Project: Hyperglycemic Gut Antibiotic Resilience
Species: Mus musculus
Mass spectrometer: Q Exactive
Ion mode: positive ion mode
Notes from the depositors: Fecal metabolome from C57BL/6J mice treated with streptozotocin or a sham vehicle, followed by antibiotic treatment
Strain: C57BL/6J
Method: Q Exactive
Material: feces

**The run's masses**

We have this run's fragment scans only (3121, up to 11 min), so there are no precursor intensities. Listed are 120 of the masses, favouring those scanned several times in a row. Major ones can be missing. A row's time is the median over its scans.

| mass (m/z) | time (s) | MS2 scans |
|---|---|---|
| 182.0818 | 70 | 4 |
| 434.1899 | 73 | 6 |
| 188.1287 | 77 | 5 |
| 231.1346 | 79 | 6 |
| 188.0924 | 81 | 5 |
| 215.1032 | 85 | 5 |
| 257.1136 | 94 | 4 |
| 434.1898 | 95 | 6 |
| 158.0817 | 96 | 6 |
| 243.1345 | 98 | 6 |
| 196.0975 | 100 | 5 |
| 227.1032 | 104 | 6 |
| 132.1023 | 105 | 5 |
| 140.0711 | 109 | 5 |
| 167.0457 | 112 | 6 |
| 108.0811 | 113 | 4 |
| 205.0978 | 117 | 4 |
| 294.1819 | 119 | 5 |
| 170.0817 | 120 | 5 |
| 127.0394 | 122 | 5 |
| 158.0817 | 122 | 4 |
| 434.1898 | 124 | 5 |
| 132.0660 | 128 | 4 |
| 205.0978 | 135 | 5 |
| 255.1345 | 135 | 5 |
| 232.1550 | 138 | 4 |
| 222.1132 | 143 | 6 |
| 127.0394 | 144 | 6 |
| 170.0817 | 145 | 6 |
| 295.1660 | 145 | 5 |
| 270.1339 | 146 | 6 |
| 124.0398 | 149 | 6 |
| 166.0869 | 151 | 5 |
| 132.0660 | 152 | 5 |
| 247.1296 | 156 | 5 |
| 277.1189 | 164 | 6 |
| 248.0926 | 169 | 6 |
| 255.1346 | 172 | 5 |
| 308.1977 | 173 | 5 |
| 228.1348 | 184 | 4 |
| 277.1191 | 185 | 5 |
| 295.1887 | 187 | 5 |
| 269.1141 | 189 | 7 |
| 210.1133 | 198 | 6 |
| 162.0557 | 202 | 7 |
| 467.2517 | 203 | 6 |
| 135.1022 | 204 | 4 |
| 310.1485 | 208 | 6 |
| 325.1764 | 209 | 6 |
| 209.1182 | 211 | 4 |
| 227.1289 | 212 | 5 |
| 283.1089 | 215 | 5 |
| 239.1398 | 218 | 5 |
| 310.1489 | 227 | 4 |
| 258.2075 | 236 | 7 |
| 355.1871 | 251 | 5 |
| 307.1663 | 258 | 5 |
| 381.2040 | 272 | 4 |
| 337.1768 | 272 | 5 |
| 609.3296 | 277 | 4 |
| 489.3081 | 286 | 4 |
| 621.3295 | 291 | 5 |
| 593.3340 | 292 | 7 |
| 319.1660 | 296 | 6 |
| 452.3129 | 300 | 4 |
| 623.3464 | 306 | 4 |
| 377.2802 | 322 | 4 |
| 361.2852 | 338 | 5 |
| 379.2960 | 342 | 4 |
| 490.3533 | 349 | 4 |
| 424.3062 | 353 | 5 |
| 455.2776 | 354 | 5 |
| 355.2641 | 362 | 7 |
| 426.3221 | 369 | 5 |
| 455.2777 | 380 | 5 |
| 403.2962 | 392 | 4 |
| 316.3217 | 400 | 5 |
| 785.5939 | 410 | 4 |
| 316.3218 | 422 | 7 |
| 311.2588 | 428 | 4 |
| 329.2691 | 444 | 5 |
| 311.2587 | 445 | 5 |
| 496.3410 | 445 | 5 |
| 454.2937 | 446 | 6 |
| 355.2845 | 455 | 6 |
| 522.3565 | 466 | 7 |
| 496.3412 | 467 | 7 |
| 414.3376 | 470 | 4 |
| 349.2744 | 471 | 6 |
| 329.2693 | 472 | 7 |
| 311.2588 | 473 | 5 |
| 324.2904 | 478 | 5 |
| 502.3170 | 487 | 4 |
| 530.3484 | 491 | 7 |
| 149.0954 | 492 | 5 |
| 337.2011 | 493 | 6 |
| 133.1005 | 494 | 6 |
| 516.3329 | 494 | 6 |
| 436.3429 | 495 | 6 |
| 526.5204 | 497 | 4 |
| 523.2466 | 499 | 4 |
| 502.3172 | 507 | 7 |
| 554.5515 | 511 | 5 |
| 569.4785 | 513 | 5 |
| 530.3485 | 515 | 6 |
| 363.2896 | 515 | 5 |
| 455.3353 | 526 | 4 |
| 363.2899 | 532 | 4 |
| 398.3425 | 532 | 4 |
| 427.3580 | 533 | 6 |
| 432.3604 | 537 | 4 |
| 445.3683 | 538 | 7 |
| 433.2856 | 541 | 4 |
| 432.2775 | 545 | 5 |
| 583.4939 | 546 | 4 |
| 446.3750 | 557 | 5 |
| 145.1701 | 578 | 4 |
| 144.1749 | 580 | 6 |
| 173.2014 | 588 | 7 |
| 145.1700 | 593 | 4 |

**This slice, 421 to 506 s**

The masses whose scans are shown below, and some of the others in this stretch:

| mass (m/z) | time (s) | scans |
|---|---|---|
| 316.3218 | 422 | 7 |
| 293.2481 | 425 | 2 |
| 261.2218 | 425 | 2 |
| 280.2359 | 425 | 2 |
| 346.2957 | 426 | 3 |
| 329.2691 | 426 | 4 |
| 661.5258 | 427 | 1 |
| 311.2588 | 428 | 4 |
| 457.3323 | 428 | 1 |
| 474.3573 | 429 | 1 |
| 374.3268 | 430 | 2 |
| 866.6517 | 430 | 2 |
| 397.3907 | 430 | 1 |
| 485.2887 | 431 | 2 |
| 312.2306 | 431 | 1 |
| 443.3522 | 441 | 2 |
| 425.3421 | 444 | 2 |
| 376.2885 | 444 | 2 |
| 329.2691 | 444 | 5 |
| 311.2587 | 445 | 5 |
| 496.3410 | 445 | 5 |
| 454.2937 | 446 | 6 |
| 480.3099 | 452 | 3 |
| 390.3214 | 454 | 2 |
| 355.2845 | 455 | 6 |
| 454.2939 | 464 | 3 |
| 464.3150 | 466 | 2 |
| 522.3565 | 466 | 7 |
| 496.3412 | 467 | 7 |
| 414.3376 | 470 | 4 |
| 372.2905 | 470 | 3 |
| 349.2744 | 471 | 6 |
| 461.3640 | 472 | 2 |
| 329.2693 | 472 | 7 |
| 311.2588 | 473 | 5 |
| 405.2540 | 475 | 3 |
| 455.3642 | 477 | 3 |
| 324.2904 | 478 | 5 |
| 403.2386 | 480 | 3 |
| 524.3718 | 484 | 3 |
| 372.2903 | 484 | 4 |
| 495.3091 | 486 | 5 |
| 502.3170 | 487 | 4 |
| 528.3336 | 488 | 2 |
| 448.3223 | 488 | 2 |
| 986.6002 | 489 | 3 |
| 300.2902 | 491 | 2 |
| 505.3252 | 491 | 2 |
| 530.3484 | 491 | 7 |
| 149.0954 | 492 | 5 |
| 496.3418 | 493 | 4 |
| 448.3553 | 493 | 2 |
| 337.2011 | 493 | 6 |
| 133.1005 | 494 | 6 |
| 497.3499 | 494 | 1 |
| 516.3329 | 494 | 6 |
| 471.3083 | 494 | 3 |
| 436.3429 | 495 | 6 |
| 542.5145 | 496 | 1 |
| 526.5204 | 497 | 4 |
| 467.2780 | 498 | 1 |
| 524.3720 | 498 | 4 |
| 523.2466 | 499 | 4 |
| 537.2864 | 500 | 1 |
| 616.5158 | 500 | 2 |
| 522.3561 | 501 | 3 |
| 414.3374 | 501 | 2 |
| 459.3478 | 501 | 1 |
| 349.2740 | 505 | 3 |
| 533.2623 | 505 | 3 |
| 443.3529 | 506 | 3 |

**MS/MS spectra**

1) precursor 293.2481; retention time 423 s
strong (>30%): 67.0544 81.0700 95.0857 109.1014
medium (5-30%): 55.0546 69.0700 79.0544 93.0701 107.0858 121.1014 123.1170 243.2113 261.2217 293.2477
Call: A weak lead: FA 18:3 methyl ester, C19H32O2, [M+H]+.
Fragment ions: m/z 55.0546 C4H7+; m/z 67.0544 C5H7+; m/z 69.0700 C5H9+; m/z 79.0544 C6H7+; m/z 81.0700 C6H9+; m/z 93.0701 C7H9+; m/z 95.0857 C7H11+; m/z 107.0858 C8H11+; m/z 109.1014 C8H13+; m/z 121.1014 C9H13+; m/z 123.1170 C9H15+; m/z 243.2113 C18H27+; m/z 261.2217 C18H29O+ loss of CH4O; m/z 293.2477 C19H33O2+ precursor

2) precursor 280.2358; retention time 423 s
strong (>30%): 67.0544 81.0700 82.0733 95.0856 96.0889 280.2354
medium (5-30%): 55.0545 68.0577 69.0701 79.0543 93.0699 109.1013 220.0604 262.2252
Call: Composition C18H31O2+; not identified further. Class: Fatty Acyls. The selected precursor is its M+1 isotope peak.

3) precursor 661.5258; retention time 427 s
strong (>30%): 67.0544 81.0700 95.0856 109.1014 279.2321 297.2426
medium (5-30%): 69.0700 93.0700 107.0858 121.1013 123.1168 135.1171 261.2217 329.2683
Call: Candidate ion formulas, none certain: C37H73O9+, score 0.85. Top candidate: [M+H]+ of C37H72O9. Assuming C37H73O9+: fragments: 329.2683 C19H37O4+, 297.2426 C18H33O3+, 279.2321 C18H31O2+, 261.2217 C18H29O+, 135.1171 C10H15+, 123.1168 C9H15+, 121.1013 C9H13+, 109.1014 C8H13+, 107.0858 C8H11+, 95.0856 C7H11+, 93.0700 C7H9+, 81.0700 C6H9+, 69.0700 C5H9+, 67.0544 C5H7+.

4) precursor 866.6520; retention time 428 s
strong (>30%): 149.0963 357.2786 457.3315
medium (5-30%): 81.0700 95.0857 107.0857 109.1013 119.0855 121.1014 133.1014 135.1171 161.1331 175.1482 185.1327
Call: Low-mass fragments fit 161.1331 C12H17+, 149.0963 C10H13O+, 135.1171 C10H15+, 133.1014 C10H13+, 121.1014 C9H13+, 119.0855 C9H11+, 109.1013 C8H13+, 107.0857 C8H11+, 95.0857 C7H11+, 81.0700 C6H9+.

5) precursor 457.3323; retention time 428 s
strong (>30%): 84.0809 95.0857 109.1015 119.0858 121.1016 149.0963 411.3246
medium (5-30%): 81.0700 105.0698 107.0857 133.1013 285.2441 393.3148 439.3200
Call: Precursor loses CH2O2 + H2O to 393.3148. Low-mass fragments fit 149.0963 C10H13O+, 133.1013 C10H13+, 121.1016 C9H13+, 119.0858 C9H11+, 109.1015 C8H13+, 107.0857 C8H11+, 105.0698 C8H9+, 95.0857 C7H11+, 84.0809 C5H10N+, 81.0700 C6H9+.

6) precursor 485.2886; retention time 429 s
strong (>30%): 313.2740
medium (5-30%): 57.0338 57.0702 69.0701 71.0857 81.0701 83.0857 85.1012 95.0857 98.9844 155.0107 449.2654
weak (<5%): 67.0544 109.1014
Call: A weak lead: LPG 16:0, C22H45O9P, [M+H]+.
Fragment ions: m/z 57.0338 C3H5O+; m/z 57.0702 C4H9+; m/z 67.0544 C5H7+; m/z 69.0701 C5H9+; m/z 71.0857 C5H11+; m/z 81.0701 C6H9+; m/z 83.0857 C6H11+; m/z 85.1012 C6H13+; m/z 95.0857 C7H11+; m/z 98.9844 H4O4P+; m/z 109.1014 C8H13+; m/z 155.0107 C3H8O5P+; m/z 313.2740 C19H37O3+; m/z 449.2654 C22H42O7P+ loss of 2 H2O

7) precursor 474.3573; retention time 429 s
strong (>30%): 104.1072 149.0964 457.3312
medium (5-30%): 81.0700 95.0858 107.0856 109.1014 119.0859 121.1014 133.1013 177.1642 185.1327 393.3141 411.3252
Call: Precursor loses NH3 to 457.3312. Candidate ion formulas, none certain: C29H48NO4+, score 0.81. Assuming C29H48NO4+: fragment formulas: 457.3312 C29H45O4+, 411.3252 C28H43O2+, 393.3141 C28H41O+, 185.1327 C14H17+, 177.1642 C13H21+, 149.0964 C10H13O+, 133.1013 C10H13+, 121.1014 C9H13+, 119.0859 C9H11+, 109.1014 C8H13+, 107.0856 C8H11+, 95.0858 C7H11+, 81.0700 C6H9+.

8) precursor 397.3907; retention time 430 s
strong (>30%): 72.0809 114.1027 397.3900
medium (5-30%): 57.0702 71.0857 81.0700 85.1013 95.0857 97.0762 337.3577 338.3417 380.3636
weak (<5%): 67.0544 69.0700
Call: [M+H]+ of C23H48N4O; a weak lead is 5-(diaminomethylideneamino)-N-heptadecylpentanamide, CCCCCCCCCCCCCCCCCNC(=O)CCCCN=C(N)N or something close to it.
Fragment ions: m/z 57.0702 C4H9+; m/z 67.0544 C5H7+; m/z 69.0700 C5H9+; m/z 71.0857 C5H11+; m/z 72.0809 C4H10N+; m/z 81.0700 C6H9+; m/z 85.1013 C6H13+; m/z 95.0857 C7H11+; m/z 97.0762 C5H9N2+; m/z 114.1027 C5H12N3+; m/z 337.3577 C22H45N2+ loss of CH4N2O; m/z 338.3417 C22H44NO+ loss of CH5N3; m/z 380.3636 C23H46N3O+ loss of NH3; m/z 397.3900 C23H49N4O+ precursor

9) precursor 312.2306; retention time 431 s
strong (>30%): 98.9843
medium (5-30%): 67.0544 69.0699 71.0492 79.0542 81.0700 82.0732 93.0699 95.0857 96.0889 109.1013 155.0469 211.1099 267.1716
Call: Best ion formula, uncertain: C14H35NO4P+.
Fragment ions: m/z 67.0544 C5H7+; m/z 69.0699 C5H9+; m/z 71.0492 C4H7O+; m/z 79.0542 C6H7+; m/z 81.0700 C6H9+; m/z 93.0699 C7H9+; m/z 95.0857 C7H11+; m/z 98.9843 H4O4P+; m/z 109.1013 C8H13+; m/z 155.0469 C4H12O4P+; m/z 211.1099 C8H20O4P+; m/z 267.1716 C12H28O4P+ loss of C2H7N

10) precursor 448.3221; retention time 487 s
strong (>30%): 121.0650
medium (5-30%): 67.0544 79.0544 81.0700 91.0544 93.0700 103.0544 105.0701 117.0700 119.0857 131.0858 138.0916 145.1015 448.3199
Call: Ion C28H43NNaO2+, likely [M+Na]+ of C28H43NO2; structure open.
Fragment ions: m/z 67.0544 C5H7+; m/z 79.0544 C6H7+; m/z 81.0700 C6H9+; m/z 91.0544 C7H7+; m/z 93.0700 C7H9+; m/z 103.0544 C8H7+; m/z 105.0701 C8H9+; m/z 117.0700 C9H9+; m/z 119.0857 C9H11+; m/z 121.0650 C8H9O+; m/z 131.0858 C10H11+; m/z 138.0916 C8H12NO+; m/z 145.1015 C11H13+; m/z 448.3199 C28H43NNaO2+ precursor

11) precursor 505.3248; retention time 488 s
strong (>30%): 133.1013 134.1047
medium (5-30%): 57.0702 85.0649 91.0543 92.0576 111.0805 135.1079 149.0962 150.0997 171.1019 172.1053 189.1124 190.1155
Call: Low-mass fragments fit 171.1019 C9H15O3+, 149.0962 C10H13O+, 133.1013 C10H13+, 111.0805 C7H11O+, 91.0543 C7H7+, 85.0649 C5H9O+, 57.0702 C4H9+.

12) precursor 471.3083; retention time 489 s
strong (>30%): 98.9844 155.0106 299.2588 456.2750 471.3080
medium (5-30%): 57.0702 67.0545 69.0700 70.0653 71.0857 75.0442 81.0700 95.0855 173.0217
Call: Low-mass fragments fit 95.0855 C7H11+, 81.0700 C6H9+, 75.0442 C3H7O2+, 71.0857 C5H11+, 70.0653 C4H8N+, 69.0700 C5H9+, 67.0545 C5H7+, 57.0702 C4H9+.

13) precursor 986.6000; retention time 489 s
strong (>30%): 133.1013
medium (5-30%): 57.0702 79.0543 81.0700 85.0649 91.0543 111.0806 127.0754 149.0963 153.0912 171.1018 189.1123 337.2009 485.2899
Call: Likely CCCc1ccc(C2OC(C(O)CO)C3OC(c4ccc(CCC)cc4)OC(CCC)C3O2)cc1 (C29H40O6, [2M+NH4]+). Class: Benzene and substituted derivatives. Another ion of the same compound would help confirm this.
Fragment ions: m/z 57.0702 C4H9+; m/z 79.0543 C6H7+; m/z 81.0700 C6H9+; m/z 85.0649 C5H9O+; m/z 91.0543 C7H7+ benzyl/tropylium; m/z 111.0806 C7H11O+; m/z 127.0754 C7H11O2+; m/z 133.1013 C10H13+; m/z 149.0963 C10H13O+; m/z 153.0912 C9H13O2+; m/z 171.1018 C9H15O3+; m/z 189.1123 C9H17O4+; m/z 337.2009 C19H29O5+; m/z 485.2899 C29H41O6+

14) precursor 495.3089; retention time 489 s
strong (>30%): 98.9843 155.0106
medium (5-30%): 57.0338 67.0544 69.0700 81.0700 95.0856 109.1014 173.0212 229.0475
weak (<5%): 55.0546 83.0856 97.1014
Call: Ion C24H48O8P+, likely [M+H]+ of C24H47O8P; structure open. Class: Glycerophospholipids.
Fragment ions: m/z 57.0338 C3H5O+; m/z 67.0544 C5H7+; m/z 69.0700 C5H9+; m/z 81.0700 C6H9+; m/z 83.0856 C6H11+; m/z 95.0856 C7H11+; m/z 97.1014 C7H13+; m/z 98.9843 H4O4P+; m/z 109.1014 C8H13+; m/z 155.0106 C3H8O5P+; m/z 173.0212 C3H10O6P+; m/z 229.0475 C6H14O7P+

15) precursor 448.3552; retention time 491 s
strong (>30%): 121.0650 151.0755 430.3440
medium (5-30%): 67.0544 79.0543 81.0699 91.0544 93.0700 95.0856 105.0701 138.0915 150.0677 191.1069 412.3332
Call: Precursor loses H2O to 430.3440, 2 H2O to 412.3332. Candidate ion formulas, none certain: C26H46N3O3+, score 0.82. Top candidate: [M+H]+ of C26H45N3O3. Assuming C26H46N3O3+: fragments: 430.3440 C26H44N3O2+, 412.3332 C26H42N3O+, 191.1069 C12H15O2+, 151.0755 C9H11O2+, 138.0915 C8H12NO+, 121.0650 C8H9O+, 105.0701 C8H9+, 95.0856 C7H11+, 93.0700 C7H9+, 91.0544 C7H7+, 81.0699 C6H9+, 79.0543 C6H7+, 67.0544 C5H7+.

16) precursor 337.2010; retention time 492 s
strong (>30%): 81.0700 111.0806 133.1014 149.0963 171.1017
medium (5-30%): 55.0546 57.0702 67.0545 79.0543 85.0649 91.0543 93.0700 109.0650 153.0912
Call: Ion C19H29O5+, likely [M+H]+ of C19H28O5; structure open.
Fragment ions: m/z 55.0546 C4H7+; m/z 57.0702 C4H9+; m/z 67.0545 C5H7+; m/z 79.0543 C6H7+; m/z 81.0700 C6H9+; m/z 85.0649 C5H9O+; m/z 91.0543 C7H7+; m/z 93.0700 C7H9+; m/z 109.0650 C7H9O+; m/z 111.0806 C7H11O+; m/z 133.1014 C10H13+; m/z 149.0963 C10H13O+; m/z 153.0912 C9H13O2+; m/z 171.1017 C9H15O3+

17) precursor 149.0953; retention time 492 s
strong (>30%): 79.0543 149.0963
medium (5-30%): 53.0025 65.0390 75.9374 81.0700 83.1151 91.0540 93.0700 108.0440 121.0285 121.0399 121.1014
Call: Ion C10H13O+, likely [M+H]+ of C10H12O; structure open.
Fragment ions: m/z 53.0025 C3HO+ loss of C7H12; m/z 65.0390 C5H5+ loss of C5H8O; m/z 79.0543 C6H7+ loss of C4H6O; m/z 81.0700 C6H9+ loss of C4H4O; m/z 91.0540 C7H7+ loss of C3H6O; m/z 93.0700 C7H9+ loss of C3H4O; m/z 121.1014 C9H13+ loss of CO; m/z 149.0963 C10H13O+ precursor
Candidates for C10H12O [M+H]+, with the chance of each: Cuminaldehyde, CC(C)c1ccc(C=O)cc1 (23%); 2-(2-methylcyclopenta-1,4-dien-1-yl)but-2-enal, CC=C(C=O)C1=C(C)CC=C1 (3%); something else (74%)

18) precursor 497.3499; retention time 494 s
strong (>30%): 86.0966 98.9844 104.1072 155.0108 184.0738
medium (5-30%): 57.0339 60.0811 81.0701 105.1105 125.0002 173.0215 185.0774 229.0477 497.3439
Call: Low-mass fragments fit 104.1072 C5H14NO+, 86.0966 C5H12N+, 81.0701 C6H9+, 60.0811 C3H10N+, 57.0339 C3H5O+.

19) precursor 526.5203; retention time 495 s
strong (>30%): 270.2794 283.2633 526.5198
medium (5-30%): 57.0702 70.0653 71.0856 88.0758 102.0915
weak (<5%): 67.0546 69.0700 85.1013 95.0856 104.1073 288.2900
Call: Composition C33H68NO3+; not identified further.
Fragment ions: m/z 57.0702 C4H9+; m/z 67.0546 C5H7+; m/z 69.0700 C5H9+; m/z 71.0856 C5H11+; m/z 85.1013 C6H13+; m/z 95.0856 C7H11+; m/z 270.2794 C17H36NO+; m/z 283.2633 C18H35O2+; m/z 288.2900 C17H38NO2+; m/z 526.5198 C33H68NO3+ precursor

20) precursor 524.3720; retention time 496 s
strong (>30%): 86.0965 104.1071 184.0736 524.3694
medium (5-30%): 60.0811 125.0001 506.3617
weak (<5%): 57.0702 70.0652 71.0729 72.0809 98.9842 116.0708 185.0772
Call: lysophosphatidylcholine; LPC 18:0; C26H54NO7P; [M+H]+. Branching and the place of the chain on the backbone are not determined.
Fragment ions: m/z 60.0811 C3H10N+; m/z 86.0965 C5H12N+; m/z 98.9842 H4O4P+; m/z 104.1071 C5H14NO+; m/z 125.0001 C2H6O4P+; m/z 184.0736 C5H15NO4P+; m/z 506.3617 C26H53NO6P+ loss of H2O; m/z 524.3694 C26H55NO7P+ precursor

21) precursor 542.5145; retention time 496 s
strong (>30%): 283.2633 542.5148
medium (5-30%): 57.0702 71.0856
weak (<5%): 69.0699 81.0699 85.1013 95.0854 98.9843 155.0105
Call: Candidate ion formulas, none certain: C33H68NO4+, score 0.89. Assuming C33H68NO4+: assigned ions: 283.2633 C18H35O2+, 95.0854 C7H11+, 71.0856 C5H11+, 57.0702 C4H9+.

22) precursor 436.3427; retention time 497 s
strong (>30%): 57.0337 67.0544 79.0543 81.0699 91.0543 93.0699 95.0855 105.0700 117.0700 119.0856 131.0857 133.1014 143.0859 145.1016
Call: Composition C26H46NO4+; not identified further.
Fragment ions: m/z 57.0337 C3H5O+; m/z 67.0544 C5H7+; m/z 79.0543 C6H7+; m/z 81.0699 C6H9+; m/z 91.0543 C7H7+; m/z 93.0699 C7H9+; m/z 95.0855 C7H11+; m/z 105.0700 C8H9+; m/z 117.0700 C9H9+; m/z 119.0856 C9H11+; m/z 131.0857 C10H11+; m/z 133.1014 C10H13+; m/z 143.0859 C11H11+; m/z 145.1016 C11H13+

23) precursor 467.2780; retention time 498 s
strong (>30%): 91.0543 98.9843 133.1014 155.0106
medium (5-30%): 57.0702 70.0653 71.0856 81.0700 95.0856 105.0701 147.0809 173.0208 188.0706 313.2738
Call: Low-mass fragments fit 133.1014 C10H13+, 105.0701 C8H9+, 95.0856 C7H11+, 91.0543 C7H7+, 81.0700 C6H9+, 71.0856 C5H11+, 70.0653 C4H8N+, 57.0702 C4H9+.

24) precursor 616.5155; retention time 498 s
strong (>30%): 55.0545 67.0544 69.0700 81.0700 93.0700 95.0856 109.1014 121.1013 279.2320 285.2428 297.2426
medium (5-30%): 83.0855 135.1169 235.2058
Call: Composition C35H70NO7+; not identified further. Class: Fatty Acyls.
Fragment ions: m/z 55.0545 C4H7+; m/z 67.0544 C5H7+; m/z 69.0700 C5H9+; m/z 81.0700 C6H9+; m/z 83.0855 C6H11+; m/z 93.0700 C7H9+; m/z 95.0856 C7H11+; m/z 109.1014 C8H13+; m/z 121.1013 C9H13+; m/z 135.1169 C10H15+; m/z 235.2058 C16H27O+; m/z 279.2320 C18H31O2+; m/z 285.2428 C17H33O3+; m/z 297.2426 C18H33O3+

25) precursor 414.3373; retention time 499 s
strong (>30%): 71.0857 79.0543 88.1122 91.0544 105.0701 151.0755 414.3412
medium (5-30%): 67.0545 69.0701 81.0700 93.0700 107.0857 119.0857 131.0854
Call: Composition C27H44NO2+; not identified further.
Fragment ions: m/z 67.0545 C5H7+; m/z 69.0701 C5H9+; m/z 71.0857 C5H11+; m/z 79.0543 C6H7+; m/z 81.0700 C6H9+; m/z 88.1122 C5H14N+; m/z 91.0544 C7H7+; m/z 93.0700 C7H9+; m/z 105.0701 C8H9+; m/z 107.0857 C8H11+; m/z 119.0857 C9H11+; m/z 131.0854 C10H11+; m/z 151.0755 C9H11O2+; m/z 414.3412 C27H44NO2+ precursor

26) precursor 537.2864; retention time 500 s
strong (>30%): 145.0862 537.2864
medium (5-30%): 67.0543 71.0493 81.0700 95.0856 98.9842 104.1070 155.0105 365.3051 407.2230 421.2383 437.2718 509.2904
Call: Best ion formula, uncertain: C33H37N4O3+. This scan alone may not settle the call.
Fragment ions: m/z 67.0543 C5H7+; m/z 71.0493 C4H7O+; m/z 81.0700 C6H9+; m/z 95.0856 C7H11+; m/z 104.1070 C5H14NO+; m/z 145.0862 C7H13O3+; m/z 407.2230 C27H27N4+; m/z 421.2383 C28H29N4+; m/z 509.2904 C32H37N4O2+ loss of CO; m/z 537.2864 C33H37N4O3+ precursor
Candidates for C33H36N4O3 [M+H]+, with the chance of each: C=Cc1c(C)c2cc3nc(c(C)c4nc(cc5[nH]c(cc1[nH]2)c(C)c5CC)C(C)=C4)C(CCC(=O)OC=O)C3C (14%); C=Cc1c2[nH]c(c1C)C=C1NC(=C3CC(=O)OC(=O)c4c3[nH]c(c4C)C=c3[nH]c(c(C)c3CC)=C2)C(CC)C1C (8%); something else (78%)

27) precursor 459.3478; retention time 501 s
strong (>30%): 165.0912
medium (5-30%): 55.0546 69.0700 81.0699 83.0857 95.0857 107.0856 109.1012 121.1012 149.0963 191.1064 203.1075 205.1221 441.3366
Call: Ion C29H47O4+, likely [M+H]+ of C29H46O4; structure open. Class: Prenol lipids.
Fragment ions: m/z 55.0546 C4H7+; m/z 69.0700 C5H9+; m/z 81.0699 C6H9+; m/z 83.0857 C6H11+; m/z 95.0857 C7H11+; m/z 107.0856 C8H11+; m/z 109.1012 C8H13+; m/z 121.1012 C9H13+; m/z 149.0963 C10H13O+; m/z 165.0912 C10H13O2+; m/z 191.1064 C12H15O2+; m/z 203.1075 C13H15O2+; m/z 205.1221 C13H17O2+; m/z 441.3366 C29H45O3+ loss of H2O
Candidates for C29H46O4 [M+H]+, with the chance of each: CC(=CCCC(C)CCCC(C)CCCC1(C)CCc2c(C)c(O)c(C)c(C)c2O1)C(=O)O (in silico) (14%); Cc1c(C)c2c(c(C=O)c1O)CCC(C)(C(=O)CCC(C)CCCC(C)CCCC(C)C)O2 (10%); something else (76%)

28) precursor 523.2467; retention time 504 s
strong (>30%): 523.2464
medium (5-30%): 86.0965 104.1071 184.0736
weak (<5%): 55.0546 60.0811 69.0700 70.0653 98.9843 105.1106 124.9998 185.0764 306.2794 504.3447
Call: Low-mass fragments fit 104.1071 C5H14NO+, 86.0965 C5H12N+, 60.0811 C3H10N+.

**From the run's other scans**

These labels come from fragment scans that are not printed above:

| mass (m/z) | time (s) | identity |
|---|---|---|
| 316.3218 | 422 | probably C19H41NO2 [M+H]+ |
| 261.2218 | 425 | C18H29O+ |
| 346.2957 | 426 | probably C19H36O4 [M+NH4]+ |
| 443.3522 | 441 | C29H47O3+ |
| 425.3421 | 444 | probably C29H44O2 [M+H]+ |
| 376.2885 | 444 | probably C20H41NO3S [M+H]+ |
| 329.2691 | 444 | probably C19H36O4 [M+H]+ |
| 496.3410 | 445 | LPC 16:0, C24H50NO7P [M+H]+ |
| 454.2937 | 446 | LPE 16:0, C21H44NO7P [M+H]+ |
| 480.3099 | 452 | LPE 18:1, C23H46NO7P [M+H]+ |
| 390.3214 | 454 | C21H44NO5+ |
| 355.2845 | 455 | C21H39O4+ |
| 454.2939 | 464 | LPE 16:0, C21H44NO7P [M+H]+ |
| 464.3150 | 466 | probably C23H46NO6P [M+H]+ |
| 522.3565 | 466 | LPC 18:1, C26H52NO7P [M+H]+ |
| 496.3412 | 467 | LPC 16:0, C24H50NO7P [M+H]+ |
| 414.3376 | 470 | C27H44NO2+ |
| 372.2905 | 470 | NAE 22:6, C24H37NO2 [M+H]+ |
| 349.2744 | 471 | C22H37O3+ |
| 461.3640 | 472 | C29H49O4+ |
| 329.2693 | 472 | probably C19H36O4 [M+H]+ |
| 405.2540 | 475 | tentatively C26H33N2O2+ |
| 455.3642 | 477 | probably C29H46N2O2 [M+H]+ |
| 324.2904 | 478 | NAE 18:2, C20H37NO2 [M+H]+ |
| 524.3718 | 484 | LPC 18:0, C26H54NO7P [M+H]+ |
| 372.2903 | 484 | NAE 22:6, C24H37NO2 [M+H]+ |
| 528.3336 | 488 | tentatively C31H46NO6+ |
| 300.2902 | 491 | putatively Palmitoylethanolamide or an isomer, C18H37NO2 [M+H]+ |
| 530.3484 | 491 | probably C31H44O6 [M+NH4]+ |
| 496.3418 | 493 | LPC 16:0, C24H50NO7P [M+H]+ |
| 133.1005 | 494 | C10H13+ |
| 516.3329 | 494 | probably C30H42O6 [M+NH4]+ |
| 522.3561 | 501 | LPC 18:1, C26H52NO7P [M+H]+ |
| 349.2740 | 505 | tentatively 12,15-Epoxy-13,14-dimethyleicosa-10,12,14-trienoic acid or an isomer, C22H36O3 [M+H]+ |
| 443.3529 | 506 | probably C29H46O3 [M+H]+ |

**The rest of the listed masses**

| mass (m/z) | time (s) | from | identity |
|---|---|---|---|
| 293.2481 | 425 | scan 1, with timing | tentatively FA 18:3 methyl ester, C19H32O2 [M+H]+, though it may just be [M+H-2H2O]+ of the molecule that gives 346.2957 (C19H36O4) |
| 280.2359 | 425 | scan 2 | perhaps an isotope peak of C18H31O2+ |
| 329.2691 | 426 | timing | probably [M+H]+ of the molecule that gives 346.2957 (C19H36O4) |
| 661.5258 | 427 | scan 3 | no label |
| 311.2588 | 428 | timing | probably [M+H-H2O]+ of the molecule that gives 346.2957 (C19H36O4) |
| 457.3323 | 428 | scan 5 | no label |
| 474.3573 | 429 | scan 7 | no label |
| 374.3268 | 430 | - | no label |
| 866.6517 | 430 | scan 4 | no label |
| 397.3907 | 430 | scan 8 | tentatively 5-(diaminomethylideneamino)-N-heptadecylpentanamide or an isomer, C23H48N4O [M+H]+ |
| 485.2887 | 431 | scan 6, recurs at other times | tentatively LPG 16:0, C22H45O9P [M+H]+ (perhaps background, or a peak's tail) |
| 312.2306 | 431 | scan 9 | tentatively C14H35NO4P+ |
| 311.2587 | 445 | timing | probably [M+H-H2O]+ of the molecule that gives 329.2691 (C19H36O4) |
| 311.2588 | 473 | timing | probably [M+H-H2O]+ of the molecule that gives 329.2693 (C19H36O4) |
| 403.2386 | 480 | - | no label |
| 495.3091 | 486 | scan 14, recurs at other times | probably C24H47O8P [M+H]+ (perhaps background, or a peak's tail) |
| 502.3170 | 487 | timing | probably [M+NH4]+ of the molecule that gives 986.6002 (C29H40O6) |
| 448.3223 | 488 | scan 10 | probably C28H43NO2 [M+Na]+ |
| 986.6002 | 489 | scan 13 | likely CCCc1ccc(C2OC(C(O)CO)C3OC(c4ccc(CCC)cc4)OC(CCC)C3O2)cc1, C29H40O6 [2M+NH4]+ |
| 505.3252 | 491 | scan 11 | no label |
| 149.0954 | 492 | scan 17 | probably C10H12O [M+H]+ |
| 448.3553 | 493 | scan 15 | no label |
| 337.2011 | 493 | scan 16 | probably C19H28O5 [M+H]+ |
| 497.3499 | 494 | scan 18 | no label |
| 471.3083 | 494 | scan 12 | no label |
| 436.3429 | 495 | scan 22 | C26H46NO4+ |
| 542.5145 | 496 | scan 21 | no label |
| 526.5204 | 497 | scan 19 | C33H68NO3+ |
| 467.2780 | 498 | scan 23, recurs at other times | no label (perhaps background, or a peak's tail) |
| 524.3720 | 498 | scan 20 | LPC 18:0, C26H54NO7P [M+H]+ |
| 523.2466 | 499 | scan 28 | no label |
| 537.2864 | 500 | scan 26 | tentatively C33H37N4O3+ |
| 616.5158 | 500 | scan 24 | C35H70NO7+ |
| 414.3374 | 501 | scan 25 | C27H44NO2+ |
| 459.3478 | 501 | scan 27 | probably C29H46O4 [M+H]+ |
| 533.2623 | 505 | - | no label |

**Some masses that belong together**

- At 426 s, 3 masses probably come from one molecule, C19H36O4: 346.2957 [M+NH4]+, 329.2691 [M+H]+ and 311.2588 [M+H-H2O]+.
- At 444 s, 2 masses probably come from one molecule, C19H36O4: 329.2691 [M+H]+ and 311.2587 [M+H-H2O]+.
- At 472 s, 2 masses probably come from one molecule, C19H36O4: 329.2693 [M+H]+ and 311.2588 [M+H-H2O]+.
- At 489 s, 2 masses probably come from one molecule, likely CCCc1ccc(C2OC(C(O)CO)C3OC(c4ccc(CCC)cc4)OC(CCC)C3O2)cc1 (C29H40O6): 986.6002 [2M+NH4]+ and 502.3170 [M+NH4]+.